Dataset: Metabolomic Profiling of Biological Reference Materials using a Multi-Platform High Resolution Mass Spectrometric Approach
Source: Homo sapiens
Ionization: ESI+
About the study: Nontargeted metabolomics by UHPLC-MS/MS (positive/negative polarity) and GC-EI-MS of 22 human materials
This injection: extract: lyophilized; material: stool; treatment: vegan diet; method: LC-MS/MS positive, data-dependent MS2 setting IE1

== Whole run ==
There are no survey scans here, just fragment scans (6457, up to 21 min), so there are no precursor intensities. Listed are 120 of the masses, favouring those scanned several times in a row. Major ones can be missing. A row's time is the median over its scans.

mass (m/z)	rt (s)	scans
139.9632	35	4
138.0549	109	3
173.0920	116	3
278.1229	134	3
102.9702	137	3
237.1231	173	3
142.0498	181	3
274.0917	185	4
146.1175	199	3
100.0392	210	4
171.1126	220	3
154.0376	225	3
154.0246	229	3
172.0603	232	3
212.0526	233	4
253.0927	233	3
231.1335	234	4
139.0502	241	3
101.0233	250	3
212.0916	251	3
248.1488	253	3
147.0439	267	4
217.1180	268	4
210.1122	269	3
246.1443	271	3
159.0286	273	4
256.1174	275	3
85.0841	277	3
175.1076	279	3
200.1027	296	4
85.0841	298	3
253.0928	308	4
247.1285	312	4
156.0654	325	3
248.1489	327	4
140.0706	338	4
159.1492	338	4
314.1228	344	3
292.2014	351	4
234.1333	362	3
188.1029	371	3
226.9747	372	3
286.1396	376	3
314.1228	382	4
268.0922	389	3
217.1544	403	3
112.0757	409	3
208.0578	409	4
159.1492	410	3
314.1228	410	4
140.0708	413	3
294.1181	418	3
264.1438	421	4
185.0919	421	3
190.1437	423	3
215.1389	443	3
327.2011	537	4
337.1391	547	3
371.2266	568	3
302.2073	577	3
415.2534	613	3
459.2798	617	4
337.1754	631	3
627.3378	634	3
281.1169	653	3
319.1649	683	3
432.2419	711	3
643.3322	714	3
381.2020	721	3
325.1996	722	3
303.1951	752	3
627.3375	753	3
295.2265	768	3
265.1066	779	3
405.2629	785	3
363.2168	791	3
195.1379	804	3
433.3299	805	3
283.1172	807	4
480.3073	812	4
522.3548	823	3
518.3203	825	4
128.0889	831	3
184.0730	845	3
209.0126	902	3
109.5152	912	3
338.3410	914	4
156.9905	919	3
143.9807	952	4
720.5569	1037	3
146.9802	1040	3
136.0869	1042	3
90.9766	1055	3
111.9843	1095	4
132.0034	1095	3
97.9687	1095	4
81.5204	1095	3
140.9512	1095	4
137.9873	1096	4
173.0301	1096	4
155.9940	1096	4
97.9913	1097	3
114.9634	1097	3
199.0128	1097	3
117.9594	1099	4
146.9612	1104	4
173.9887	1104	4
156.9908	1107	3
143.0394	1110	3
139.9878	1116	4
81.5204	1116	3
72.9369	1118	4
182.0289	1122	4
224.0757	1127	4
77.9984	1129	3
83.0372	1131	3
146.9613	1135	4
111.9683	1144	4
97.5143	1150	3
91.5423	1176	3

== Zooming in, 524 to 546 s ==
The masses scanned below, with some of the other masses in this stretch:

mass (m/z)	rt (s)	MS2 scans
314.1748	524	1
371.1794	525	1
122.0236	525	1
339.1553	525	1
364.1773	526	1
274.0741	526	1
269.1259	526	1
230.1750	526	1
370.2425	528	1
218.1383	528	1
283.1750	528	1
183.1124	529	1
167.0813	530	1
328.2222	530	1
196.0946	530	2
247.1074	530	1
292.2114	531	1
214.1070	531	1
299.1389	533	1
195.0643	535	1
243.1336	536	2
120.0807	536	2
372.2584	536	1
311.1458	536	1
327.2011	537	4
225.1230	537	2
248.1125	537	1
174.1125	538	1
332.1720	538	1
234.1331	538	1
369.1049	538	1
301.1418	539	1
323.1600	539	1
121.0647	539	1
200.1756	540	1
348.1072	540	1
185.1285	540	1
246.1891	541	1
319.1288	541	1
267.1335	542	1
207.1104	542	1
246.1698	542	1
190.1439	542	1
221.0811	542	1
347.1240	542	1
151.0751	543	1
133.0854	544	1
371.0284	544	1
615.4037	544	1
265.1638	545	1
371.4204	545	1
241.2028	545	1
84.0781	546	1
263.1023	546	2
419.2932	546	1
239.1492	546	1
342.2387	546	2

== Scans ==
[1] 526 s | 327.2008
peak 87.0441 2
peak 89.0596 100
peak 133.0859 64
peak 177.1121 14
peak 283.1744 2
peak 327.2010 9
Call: Composition C14H31O8+; not identified further. (p = 1.00). Likely class: Organooxygen compounds.
Fragment ions:
  89.0596 = C4H9O2+
  133.0859 = C6H13O3+
  177.1121 = C8H17O4+
  327.2010 = C14H31O8+ (precursor)

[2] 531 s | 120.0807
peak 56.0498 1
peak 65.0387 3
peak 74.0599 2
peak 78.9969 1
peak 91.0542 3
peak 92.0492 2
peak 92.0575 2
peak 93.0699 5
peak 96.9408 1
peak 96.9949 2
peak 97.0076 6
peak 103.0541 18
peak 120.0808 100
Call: Composition C8H10N+; not identified further. (p = 1.00). Likely class: Organonitrogen compounds.
Fragment ions:
  56.0498 = C3H6N+ loss of C5H4
  65.0387 = C5H5+ loss of C3H5N
  91.0542 = C7H7+ loss of CH3N
  92.0492 = C6H6N+ loss of C2H4
  93.0699 = C7H9+ loss of HCN
  103.0541 = C8H7+ loss of NH3
  120.0808 = C8H10N+ (precursor)

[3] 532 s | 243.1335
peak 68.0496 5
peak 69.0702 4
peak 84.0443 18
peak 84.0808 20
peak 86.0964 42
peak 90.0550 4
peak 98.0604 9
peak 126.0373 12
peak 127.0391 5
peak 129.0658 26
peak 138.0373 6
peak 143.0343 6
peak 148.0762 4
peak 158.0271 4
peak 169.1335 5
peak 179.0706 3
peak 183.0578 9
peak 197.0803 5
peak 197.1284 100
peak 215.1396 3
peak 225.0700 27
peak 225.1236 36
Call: Ion C11H19N2O4+, likely [M+H]+ of C11H18N2O4; structure open. (p = 0.78).
Fragment ions:
  68.0496 = C4H6N+
  69.0702 = C5H9+
  84.0443 = C4H6NO+
  84.0808 = C5H10N+
  86.0964 = C5H12N+
  98.0604 = C5H8NO+
  129.0658 = C5H9N2O2+
  143.0343 = C6H7O4+
  148.0762 = C9H10NO+
  169.1335 = C9H17N2O+ loss of C2H2O3
  197.0803 = C10H13O4+ loss of CH6N2
  197.1284 = C10H17N2O2+ loss of CH2O2
  225.1236 = C11H17N2O3+ loss of H2O
Candidates for C11H18N2O4 [M+H]+, with the chance of each:
  3-(5-butan-2-yl-3,6-dioxopiperazin-2-yl)propanoic acid, CCC(C)C1NC(=O)C(CCC(=O)O)NC1=O, p=5%
  PyroglutamylIsoleucine, CCC(C)C(NC(=O)C1CCC(=O)N1)C(=O)O, p=5%
  Pyroglutamylleucine, CC(C)CC(NC(=O)C1CCC(=O)N1)C(=O)O, p=5%
  other, p=85%

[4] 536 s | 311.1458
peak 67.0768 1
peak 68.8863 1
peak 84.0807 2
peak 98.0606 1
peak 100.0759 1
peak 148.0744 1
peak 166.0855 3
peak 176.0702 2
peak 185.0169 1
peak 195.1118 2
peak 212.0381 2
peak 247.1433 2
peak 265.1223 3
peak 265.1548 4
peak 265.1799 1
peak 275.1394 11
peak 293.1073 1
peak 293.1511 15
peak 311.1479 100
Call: Small ions: 100.0759 C5H10NO+, 98.0606 C5H8NO+, 84.0807 C5H10N+. No confident formula. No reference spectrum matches.

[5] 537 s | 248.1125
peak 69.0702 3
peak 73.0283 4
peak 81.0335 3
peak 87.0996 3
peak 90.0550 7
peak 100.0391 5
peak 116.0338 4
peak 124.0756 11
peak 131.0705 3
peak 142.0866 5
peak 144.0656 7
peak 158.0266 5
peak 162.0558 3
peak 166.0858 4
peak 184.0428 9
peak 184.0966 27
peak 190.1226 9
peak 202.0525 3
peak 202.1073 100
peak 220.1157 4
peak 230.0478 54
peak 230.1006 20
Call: Ion C10H18NO6+, likely [M+H]+ of C10H17NO6; structure open. (p = 0.98). Likely class: Carboxylic acids and derivatives.
Fragment ions:
  90.0550 = C3H8NO2+
  100.0391 = C4H6NO2+
  124.0756 = C7H10NO+
  142.0866 = C7H12NO2+
  144.0656 = C6H10NO3+
  166.0858 = C9H12NO2+
  184.0966 = C9H14NO3+ loss of CH2O2 + H2O
  202.1073 = C9H16NO4+ loss of CH2O2
Candidates for C10H17NO6 [M+H]+, with the chance of each:
  CC(C)(CO)C(O)C(=O)NCCC(=O)OC=O, p=18%
  CC(C)(COC=O)C(O)C(=O)NCCC(=O)O (in silico), p=5%
  other, p=77%

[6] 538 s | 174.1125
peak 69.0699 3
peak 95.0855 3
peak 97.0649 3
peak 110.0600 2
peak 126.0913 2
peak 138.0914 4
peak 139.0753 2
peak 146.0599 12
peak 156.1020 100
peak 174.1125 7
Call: Ion C8H16NO3+, likely [M+H]+ of C8H15NO3; structure open. (p = 0.85).
Fragment ions:
  156.1020 = C8H14NO2+ loss of H2O
  174.1125 = C8H16NO3+ (precursor)

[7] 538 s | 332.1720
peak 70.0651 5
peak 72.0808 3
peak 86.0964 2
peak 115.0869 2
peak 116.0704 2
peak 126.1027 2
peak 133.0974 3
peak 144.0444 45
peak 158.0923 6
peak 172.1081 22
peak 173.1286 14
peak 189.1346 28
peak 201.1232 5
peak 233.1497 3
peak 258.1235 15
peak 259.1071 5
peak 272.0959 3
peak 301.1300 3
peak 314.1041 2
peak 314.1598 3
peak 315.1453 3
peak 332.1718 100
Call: Ion C16H22N5O3+, likely [M+H]+ of C16H21N5O3; structure open. (p = 0.98).
Fragment ions:
  70.0651 = C4H8N+
  72.0808 = C4H10N+
  86.0964 = C5H12N+
  115.0869 = C5H11N2O+
  116.0704 = C5H10NO2+
  126.1027 = C6H12N3+
  133.0974 = C5H13N2O2+
  144.0444 = C9H6NO+
  158.0923 = C6H12N3O2+
  172.1081 = C7H14N3O2+
  173.1286 = C8H17N2O2+
  189.1346 = C7H17N4O2+
  201.1232 = C9H17N2O3+
  258.1235 = C14H16N3O2+ loss of C2H6N2O
  259.1071 = C14H15N2O3+ loss of C2H7N3
  301.1300 = C15H17N4O3+ loss of CH5N
  315.1453 = C16H19N4O3+ loss of NH3
  332.1718 = C16H22N5O3+ (precursor)

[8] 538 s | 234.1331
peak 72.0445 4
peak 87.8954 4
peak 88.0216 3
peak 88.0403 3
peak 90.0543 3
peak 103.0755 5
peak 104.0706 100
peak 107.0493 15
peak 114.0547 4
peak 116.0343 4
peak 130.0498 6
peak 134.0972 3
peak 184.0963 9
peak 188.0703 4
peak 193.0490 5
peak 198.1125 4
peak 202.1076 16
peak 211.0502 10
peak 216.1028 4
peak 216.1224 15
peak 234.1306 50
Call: Tentatively Methyl pantothenate, COC(=O)CCNC(=O)C(O)C(C)(C)CO (C10H19NO5, [M+H]+). (p = 0.60). Likely class: Carboxylic acids and derivatives.
Fragment ions:
  103.0755 = C5H11O2+
  104.0706 = C4H10NO2+
  107.0493 = C7H7O+
  114.0547 = C5H8NO2+
  130.0498 = C5H8NO3+
  184.0963 = C9H14NO3+
  198.1125 = C10H16NO3+ loss of 2 H2O
  202.1076 = C9H16NO4+ loss of CH4O
  216.1224 = C10H18NO4+ loss of H2O
Candidates for C10H19NO5 [M+H]+, with the chance of each:
  Methyl pantothenate, COC(=O)CCNC(=O)C(O)C(C)(C)CO, p=60%
  other, p=40%

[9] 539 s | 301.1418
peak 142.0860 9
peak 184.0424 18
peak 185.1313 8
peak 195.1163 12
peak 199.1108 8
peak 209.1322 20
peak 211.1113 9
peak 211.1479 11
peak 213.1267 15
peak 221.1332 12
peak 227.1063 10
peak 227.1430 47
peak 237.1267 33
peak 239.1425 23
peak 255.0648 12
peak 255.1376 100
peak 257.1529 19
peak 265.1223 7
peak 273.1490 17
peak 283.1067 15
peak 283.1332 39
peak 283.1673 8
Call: Neutral losses: CO2 to 257.1529, CH2O2 to 255.1376, CH2O2 + H2O to 237.1267. Small ions: 142.0860 C7H12NO2+. No confident formula. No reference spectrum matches. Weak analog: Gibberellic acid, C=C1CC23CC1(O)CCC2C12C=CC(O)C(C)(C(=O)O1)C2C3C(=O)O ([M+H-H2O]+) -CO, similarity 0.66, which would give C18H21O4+.

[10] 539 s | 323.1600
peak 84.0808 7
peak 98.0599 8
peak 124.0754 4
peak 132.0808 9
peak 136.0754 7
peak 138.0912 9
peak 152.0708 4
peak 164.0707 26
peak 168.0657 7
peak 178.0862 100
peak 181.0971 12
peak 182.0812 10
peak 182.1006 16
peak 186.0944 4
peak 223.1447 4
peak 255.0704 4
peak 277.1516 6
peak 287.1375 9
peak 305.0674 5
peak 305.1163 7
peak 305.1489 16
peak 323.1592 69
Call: Ion C16H23N2O5+, likely [M+H]+ of C16H22N2O5; structure open. (p = 0.93). Likely class: Carboxylic acids and derivatives.
Fragment ions:
  84.0808 = C5H10N+
  98.0599 = C5H8NO+
  124.0754 = C7H10NO+
  132.0808 = C9H10N+
  136.0754 = C8H10NO+
  138.0912 = C8H12NO+
  152.0708 = C8H10NO2+
  164.0707 = C9H10NO2+
  168.0657 = C8H10NO3+
  178.0862 = C10H12NO2+
  181.0971 = C9H13N2O2+
  182.0812 = C9H12NO3+
  223.1447 = C12H19N2O2+
  305.1489 = C16H21N2O4+ loss of H2O
  323.1592 = C16H23N2O5+ (precursor)

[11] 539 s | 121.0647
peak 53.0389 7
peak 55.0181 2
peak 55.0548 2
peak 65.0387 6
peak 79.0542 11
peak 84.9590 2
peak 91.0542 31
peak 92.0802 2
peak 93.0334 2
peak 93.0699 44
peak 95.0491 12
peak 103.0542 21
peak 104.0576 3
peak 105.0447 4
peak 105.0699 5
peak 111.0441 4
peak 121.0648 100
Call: Composition C8H9O+; not identified further. (p = 1.00). Likely class: Benzene and substituted derivatives.
Fragment ions:
  53.0389 = C4H5+ loss of C4H4O
  55.0181 = C3H3O+ loss of C5H6
  55.0548 = C4H7+ loss of C4H2O
  65.0387 = C5H5+ loss of C3H4O
  79.0542 = C6H7+ loss of C2H2O
  91.0542 = C7H7+ loss of CH2O
  93.0334 = C6H5O+ loss of C2H4
  93.0699 = C7H9+ loss of CO
  95.0491 = C6H7O+ loss of C2H2
  103.0542 = C8H7+ loss of H2O
  121.0648 = C8H9O+ (precursor)

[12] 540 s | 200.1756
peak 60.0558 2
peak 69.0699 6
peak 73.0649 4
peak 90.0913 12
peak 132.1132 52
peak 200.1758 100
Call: Ion C10H22N3O+, likely [M+H]+ of C10H21N3O; structure open. (p = 0.98). Likely class: Organonitrogen compounds.
Fragment ions:
  69.0699 = C5H9+
  73.0649 = C4H9O+
  90.0913 = C4H12NO+
  132.1132 = C5H14N3O+ loss of C5H8
  200.1758 = C10H22N3O+ (precursor)
Candidates for C10H21N3O [M+H]+, with the chance of each:
  CC(C)=CCNC(=N)NCCCCO (in silico), p=13%
  CC(C)=CCN(CCCCO)C(=N)N (in silico), p=3%
  other, p=84%

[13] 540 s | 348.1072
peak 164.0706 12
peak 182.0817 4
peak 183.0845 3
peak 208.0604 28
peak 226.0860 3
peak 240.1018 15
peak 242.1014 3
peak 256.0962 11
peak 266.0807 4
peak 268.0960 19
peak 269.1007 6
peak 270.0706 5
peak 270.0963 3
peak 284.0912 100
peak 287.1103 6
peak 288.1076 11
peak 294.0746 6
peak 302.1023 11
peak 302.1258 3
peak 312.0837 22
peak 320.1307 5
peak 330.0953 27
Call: Ion C17H18NO7+, likely [M+H]+ of C17H17NO7; structure open. (p = 0.95).
Fragment ions:
  164.0706 = C9H10NO2+
  182.0817 = C9H12NO3+
  208.0604 = C10H10NO4+
  240.1018 = C15H14NO2+
  256.0962 = C15H14NO3+ loss of C2H4O4
  268.0960 = C16H14NO3+ loss of CH4O4
  284.0912 = C16H14NO4+ loss of CH2O2 + H2O
  302.1023 = C16H16NO5+ loss of CH2O2

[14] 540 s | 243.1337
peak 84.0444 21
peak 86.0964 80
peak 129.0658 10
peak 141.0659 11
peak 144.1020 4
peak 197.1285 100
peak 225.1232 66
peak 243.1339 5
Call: Ion C11H19N2O4+, likely [M+H]+ of C11H18N2O4; structure open. (p = 0.84). Likely class: Carboxylic acids and derivatives.
Fragment ions:
  84.0444 = C4H6NO+
  86.0964 = C5H12N+
  129.0658 = C5H9N2O2+
  141.0659 = C6H9N2O2+
  144.1020 = C7H14NO2+ loss of C4H5NO2
  197.1285 = C10H17N2O2+ loss of CH2O2
  225.1232 = C11H17N2O3+ loss of H2O
  243.1339 = C11H19N2O4+ (precursor)
Candidates for C11H18N2O4 [M+H]+, with the chance of each:
  3-(5-butan-2-yl-3,6-dioxopiperazin-2-yl)propanoic acid, CCC(C)C1NC(=O)C(CCC(=O)O)NC1=O, p=6%
  PyroglutamylIsoleucine, CCC(C)C(NC(=O)C1CCC(=O)N1)C(=O)O, p=6%
  Pyroglutamylleucine, CC(C)CC(NC(=O)C1CCC(=O)N1)C(=O)O, p=5%
  other, p=83%

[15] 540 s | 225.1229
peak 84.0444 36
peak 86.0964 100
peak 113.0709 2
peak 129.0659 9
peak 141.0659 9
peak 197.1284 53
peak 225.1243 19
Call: Composition C11H17N2O3+; not identified further. (p = 1.00). Likely class: Carboxylic acids and derivatives.
Fragment ions:
  84.0444 = C4H6NO+
  86.0964 = C5H12N+
  129.0659 = C5H9N2O2+ loss of C6H8O
  141.0659 = C6H9N2O2+ loss of C5H8O
  197.1284 = C10H17N2O2+ loss of CO
  225.1243 = C11H17N2O3+ (precursor)

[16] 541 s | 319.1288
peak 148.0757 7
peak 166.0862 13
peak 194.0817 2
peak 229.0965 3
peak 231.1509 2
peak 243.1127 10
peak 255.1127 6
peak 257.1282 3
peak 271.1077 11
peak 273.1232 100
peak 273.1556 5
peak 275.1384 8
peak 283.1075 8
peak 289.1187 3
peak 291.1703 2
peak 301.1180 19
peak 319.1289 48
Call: Tentative composition C16H19N2O5+. (p = 0.81).
Fragment ions:
  148.0757 = C9H10NO+
  166.0862 = C9H12NO2+
  243.1127 = C14H15N2O2+ loss of C2H4O3
  255.1127 = C15H15N2O2+ loss of CH2O2 + H2O
  271.1077 = C15H15N2O3+ loss of CH4O2
  273.1232 = C15H17N2O3+ loss of CH2O2
  275.1384 = C15H19N2O3+ loss of CO2
  283.1075 = C16H15N2O3+ loss of 2 H2O
  301.1180 = C16H17N2O4+ loss of H2O
  319.1289 = C16H19N2O5+ (precursor)

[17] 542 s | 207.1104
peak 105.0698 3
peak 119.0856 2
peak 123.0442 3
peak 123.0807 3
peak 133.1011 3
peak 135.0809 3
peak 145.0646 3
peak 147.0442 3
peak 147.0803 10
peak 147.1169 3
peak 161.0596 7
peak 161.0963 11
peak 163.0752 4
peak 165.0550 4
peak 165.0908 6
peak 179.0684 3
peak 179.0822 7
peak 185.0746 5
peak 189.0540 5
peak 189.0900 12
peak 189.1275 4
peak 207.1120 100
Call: Small ions: 123.0807 C8H11O+. No confident formula. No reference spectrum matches.

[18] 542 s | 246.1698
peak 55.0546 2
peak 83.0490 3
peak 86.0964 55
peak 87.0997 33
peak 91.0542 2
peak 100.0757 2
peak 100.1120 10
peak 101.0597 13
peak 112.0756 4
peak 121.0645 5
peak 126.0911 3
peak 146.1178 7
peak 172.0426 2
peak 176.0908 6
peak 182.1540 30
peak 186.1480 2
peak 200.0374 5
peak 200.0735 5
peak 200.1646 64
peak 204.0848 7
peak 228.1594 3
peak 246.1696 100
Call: Composition C12H24NO4+; not identified further. (p = 1.00). Likely class: Carboxylic acids and derivatives.
Fragment ions:
  86.0964 = C5H12N+
  100.1120 = C6H14N+
  101.0597 = C5H9O2+
  112.0756 = C6H10NO+
  121.0645 = C8H9O+
  126.0911 = C7H12NO+
  146.1178 = C7H16NO2+
  176.0908 = C7H14NO4+ loss of C5H10
  182.1540 = C11H20NO+ loss of CH2O2 + H2O
  200.1646 = C11H22NO2+ loss of CH2O2
  228.1594 = C12H22NO3+ loss of H2O
  246.1696 = C12H24NO4+ (precursor)

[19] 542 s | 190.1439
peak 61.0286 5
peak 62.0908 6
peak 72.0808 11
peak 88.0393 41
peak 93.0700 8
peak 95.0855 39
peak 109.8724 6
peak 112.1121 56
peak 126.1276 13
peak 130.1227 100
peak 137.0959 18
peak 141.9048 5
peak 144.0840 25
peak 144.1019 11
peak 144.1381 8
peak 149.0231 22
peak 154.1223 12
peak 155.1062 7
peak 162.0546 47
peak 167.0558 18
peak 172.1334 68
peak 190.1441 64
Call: Ion C9H20NO3+, likely [M+H]+ of C9H19NO3; structure open. (p = 0.96). Likely class: Carboxylic acids and derivatives.
Fragment ions:
  61.0286 = C2H5O2+
  72.0808 = C4H10N+
  88.0393 = C3H6NO2+
  93.0700 = C7H9+
  95.0855 = C7H11+
  112.1121 = C7H14N+ loss of C2H6O3
  126.1276 = C8H16N+ loss of CH2O2 + H2O
  130.1227 = C7H16NO+ loss of C2H4O2
  137.0959 = C9H13O+ loss of 2 H2O + NH3
  144.1019 = C7H14NO2+ loss of C2H6O
  144.1381 = C8H18NO+ loss of CH2O2
  154.1223 = C9H16NO+ loss of 2 H2O
  155.1062 = C9H15O2+ loss of H2O + NH3
  172.1334 = C9H18NO2+ loss of H2O
  190.1441 = C9H20NO3+ (precursor)
Candidates for C9H19NO3 [M+H]+, with the chance of each:
  CCCCCC(O)C(N)CC(=O)O (in silico), p=12%
  CCCCC(O)CC(N)CC(=O)O (in silico), p=5%
  other, p=83%

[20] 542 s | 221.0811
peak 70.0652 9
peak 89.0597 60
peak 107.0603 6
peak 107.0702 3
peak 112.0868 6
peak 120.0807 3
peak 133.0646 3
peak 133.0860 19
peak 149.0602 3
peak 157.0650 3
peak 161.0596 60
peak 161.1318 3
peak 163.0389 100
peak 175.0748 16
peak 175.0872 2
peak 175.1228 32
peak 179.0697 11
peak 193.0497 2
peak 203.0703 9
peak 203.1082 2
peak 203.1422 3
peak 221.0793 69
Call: Composition C12H13O4+; not identified further. (p = 1.00).
Fragment ions:
  89.0597 = C4H9O2+
  161.0596 = C10H9O2+ loss of C2H4O2
  163.0389 = C9H7O3+ loss of C3H6O
  175.0748 = C11H11O2+ loss of CH2O2
  179.0697 = C10H11O3+ loss of C2H2O
  203.0703 = C12H11O3+ loss of H2O
  221.0793 = C12H13O4+ (precursor)

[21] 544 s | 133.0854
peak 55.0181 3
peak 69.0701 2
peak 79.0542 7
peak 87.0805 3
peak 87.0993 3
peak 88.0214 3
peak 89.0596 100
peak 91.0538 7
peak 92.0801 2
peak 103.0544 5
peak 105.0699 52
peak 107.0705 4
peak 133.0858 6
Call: Composition C6H13O3+; not identified further. May be an in-source fragment. (p = 0.99).
Fragment ions:
  79.0542 = C6H7+ loss of 3 H2O
  89.0596 = C4H9O2+ loss of C2H4O
  133.0858 = C6H13O3+ (precursor)

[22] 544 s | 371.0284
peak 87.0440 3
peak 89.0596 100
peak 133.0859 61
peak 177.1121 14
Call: Small ions: 133.0859 C6H13O3+, 89.0596 C4H9O2+. Commonly read as 133.0859 (polyethylene glycol unit), 89.0596 (polyethylene glycol unit), though other structures fit. Formula candidates: C11H17O10P2+, score 0.45. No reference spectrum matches.

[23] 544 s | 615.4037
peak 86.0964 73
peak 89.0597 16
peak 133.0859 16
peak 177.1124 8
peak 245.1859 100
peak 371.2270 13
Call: Small ions: 133.0859 C6H13O3+, 89.0597 C4H9O2+, 86.0964 C5H12N+. Commonly read as 133.0859 (polyethylene glycol unit), 89.0597 (polyethylene glycol unit), 86.0964 (leucine or isoleucine immonium), though other structures fit. No confident formula. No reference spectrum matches.

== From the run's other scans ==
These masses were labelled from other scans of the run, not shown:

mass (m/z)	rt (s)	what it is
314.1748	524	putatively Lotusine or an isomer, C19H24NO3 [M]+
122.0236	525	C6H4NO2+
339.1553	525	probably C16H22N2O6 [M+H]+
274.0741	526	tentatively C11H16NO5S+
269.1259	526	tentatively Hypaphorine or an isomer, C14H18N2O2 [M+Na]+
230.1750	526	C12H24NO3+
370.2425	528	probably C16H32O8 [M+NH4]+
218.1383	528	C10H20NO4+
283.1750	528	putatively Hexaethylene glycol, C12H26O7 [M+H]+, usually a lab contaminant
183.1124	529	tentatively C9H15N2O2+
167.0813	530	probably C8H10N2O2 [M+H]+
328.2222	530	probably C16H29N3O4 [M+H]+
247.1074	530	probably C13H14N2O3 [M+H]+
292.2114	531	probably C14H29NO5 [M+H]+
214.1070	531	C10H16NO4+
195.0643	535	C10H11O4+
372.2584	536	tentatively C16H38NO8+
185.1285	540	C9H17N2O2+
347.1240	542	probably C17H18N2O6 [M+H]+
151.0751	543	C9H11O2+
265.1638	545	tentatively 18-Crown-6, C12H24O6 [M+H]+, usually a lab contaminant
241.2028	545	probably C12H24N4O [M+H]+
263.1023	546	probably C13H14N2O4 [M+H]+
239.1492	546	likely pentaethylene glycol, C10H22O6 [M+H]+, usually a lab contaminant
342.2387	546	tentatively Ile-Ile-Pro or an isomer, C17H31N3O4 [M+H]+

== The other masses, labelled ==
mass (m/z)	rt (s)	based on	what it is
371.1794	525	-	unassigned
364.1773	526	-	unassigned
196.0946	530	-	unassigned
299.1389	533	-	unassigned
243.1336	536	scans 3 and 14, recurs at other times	probably C11H18N2O4 [M+H]+ (perhaps background, or a peak's tail)
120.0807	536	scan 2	C8H10N+
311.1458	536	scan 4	unassigned
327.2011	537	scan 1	C14H31O8+, in a PEG-type series, so probably a contaminant
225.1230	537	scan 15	C11H17N2O3+
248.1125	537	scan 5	probably C10H17NO6 [M+H]+
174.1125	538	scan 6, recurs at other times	probably C8H15NO3 [M+H]+ (perhaps background, or a peak's tail)
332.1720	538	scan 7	probably C16H21N5O3 [M+H]+
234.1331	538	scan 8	tentatively Methyl pantothenate, C10H19NO5 [M+H]+
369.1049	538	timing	probably [M+Na]+ of the molecule that gives 347.1240 (C17H18N2O6)
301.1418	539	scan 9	unassigned
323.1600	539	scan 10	probably C16H22N2O5 [M+H]+
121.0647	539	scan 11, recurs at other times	C8H9O+ (perhaps background, or a peak's tail)
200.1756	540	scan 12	probably C10H21N3O [M+H]+
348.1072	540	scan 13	probably C17H17NO7 [M+H]+
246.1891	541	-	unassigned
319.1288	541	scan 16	tentatively C16H19N2O5+
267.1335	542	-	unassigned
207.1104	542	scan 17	unassigned
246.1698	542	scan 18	C12H24NO4+
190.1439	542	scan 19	probably C9H19NO3 [M+H]+
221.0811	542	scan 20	C12H13O4+
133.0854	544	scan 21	C6H13O3+
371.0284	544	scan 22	unassigned
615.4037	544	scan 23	unassigned
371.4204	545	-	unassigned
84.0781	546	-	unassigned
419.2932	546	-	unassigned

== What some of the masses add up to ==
- At 542 s, 2 masses probably come from one molecule, C17H18N2O6: 347.1240 [M+H]+ and 369.1049 [M+Na]+.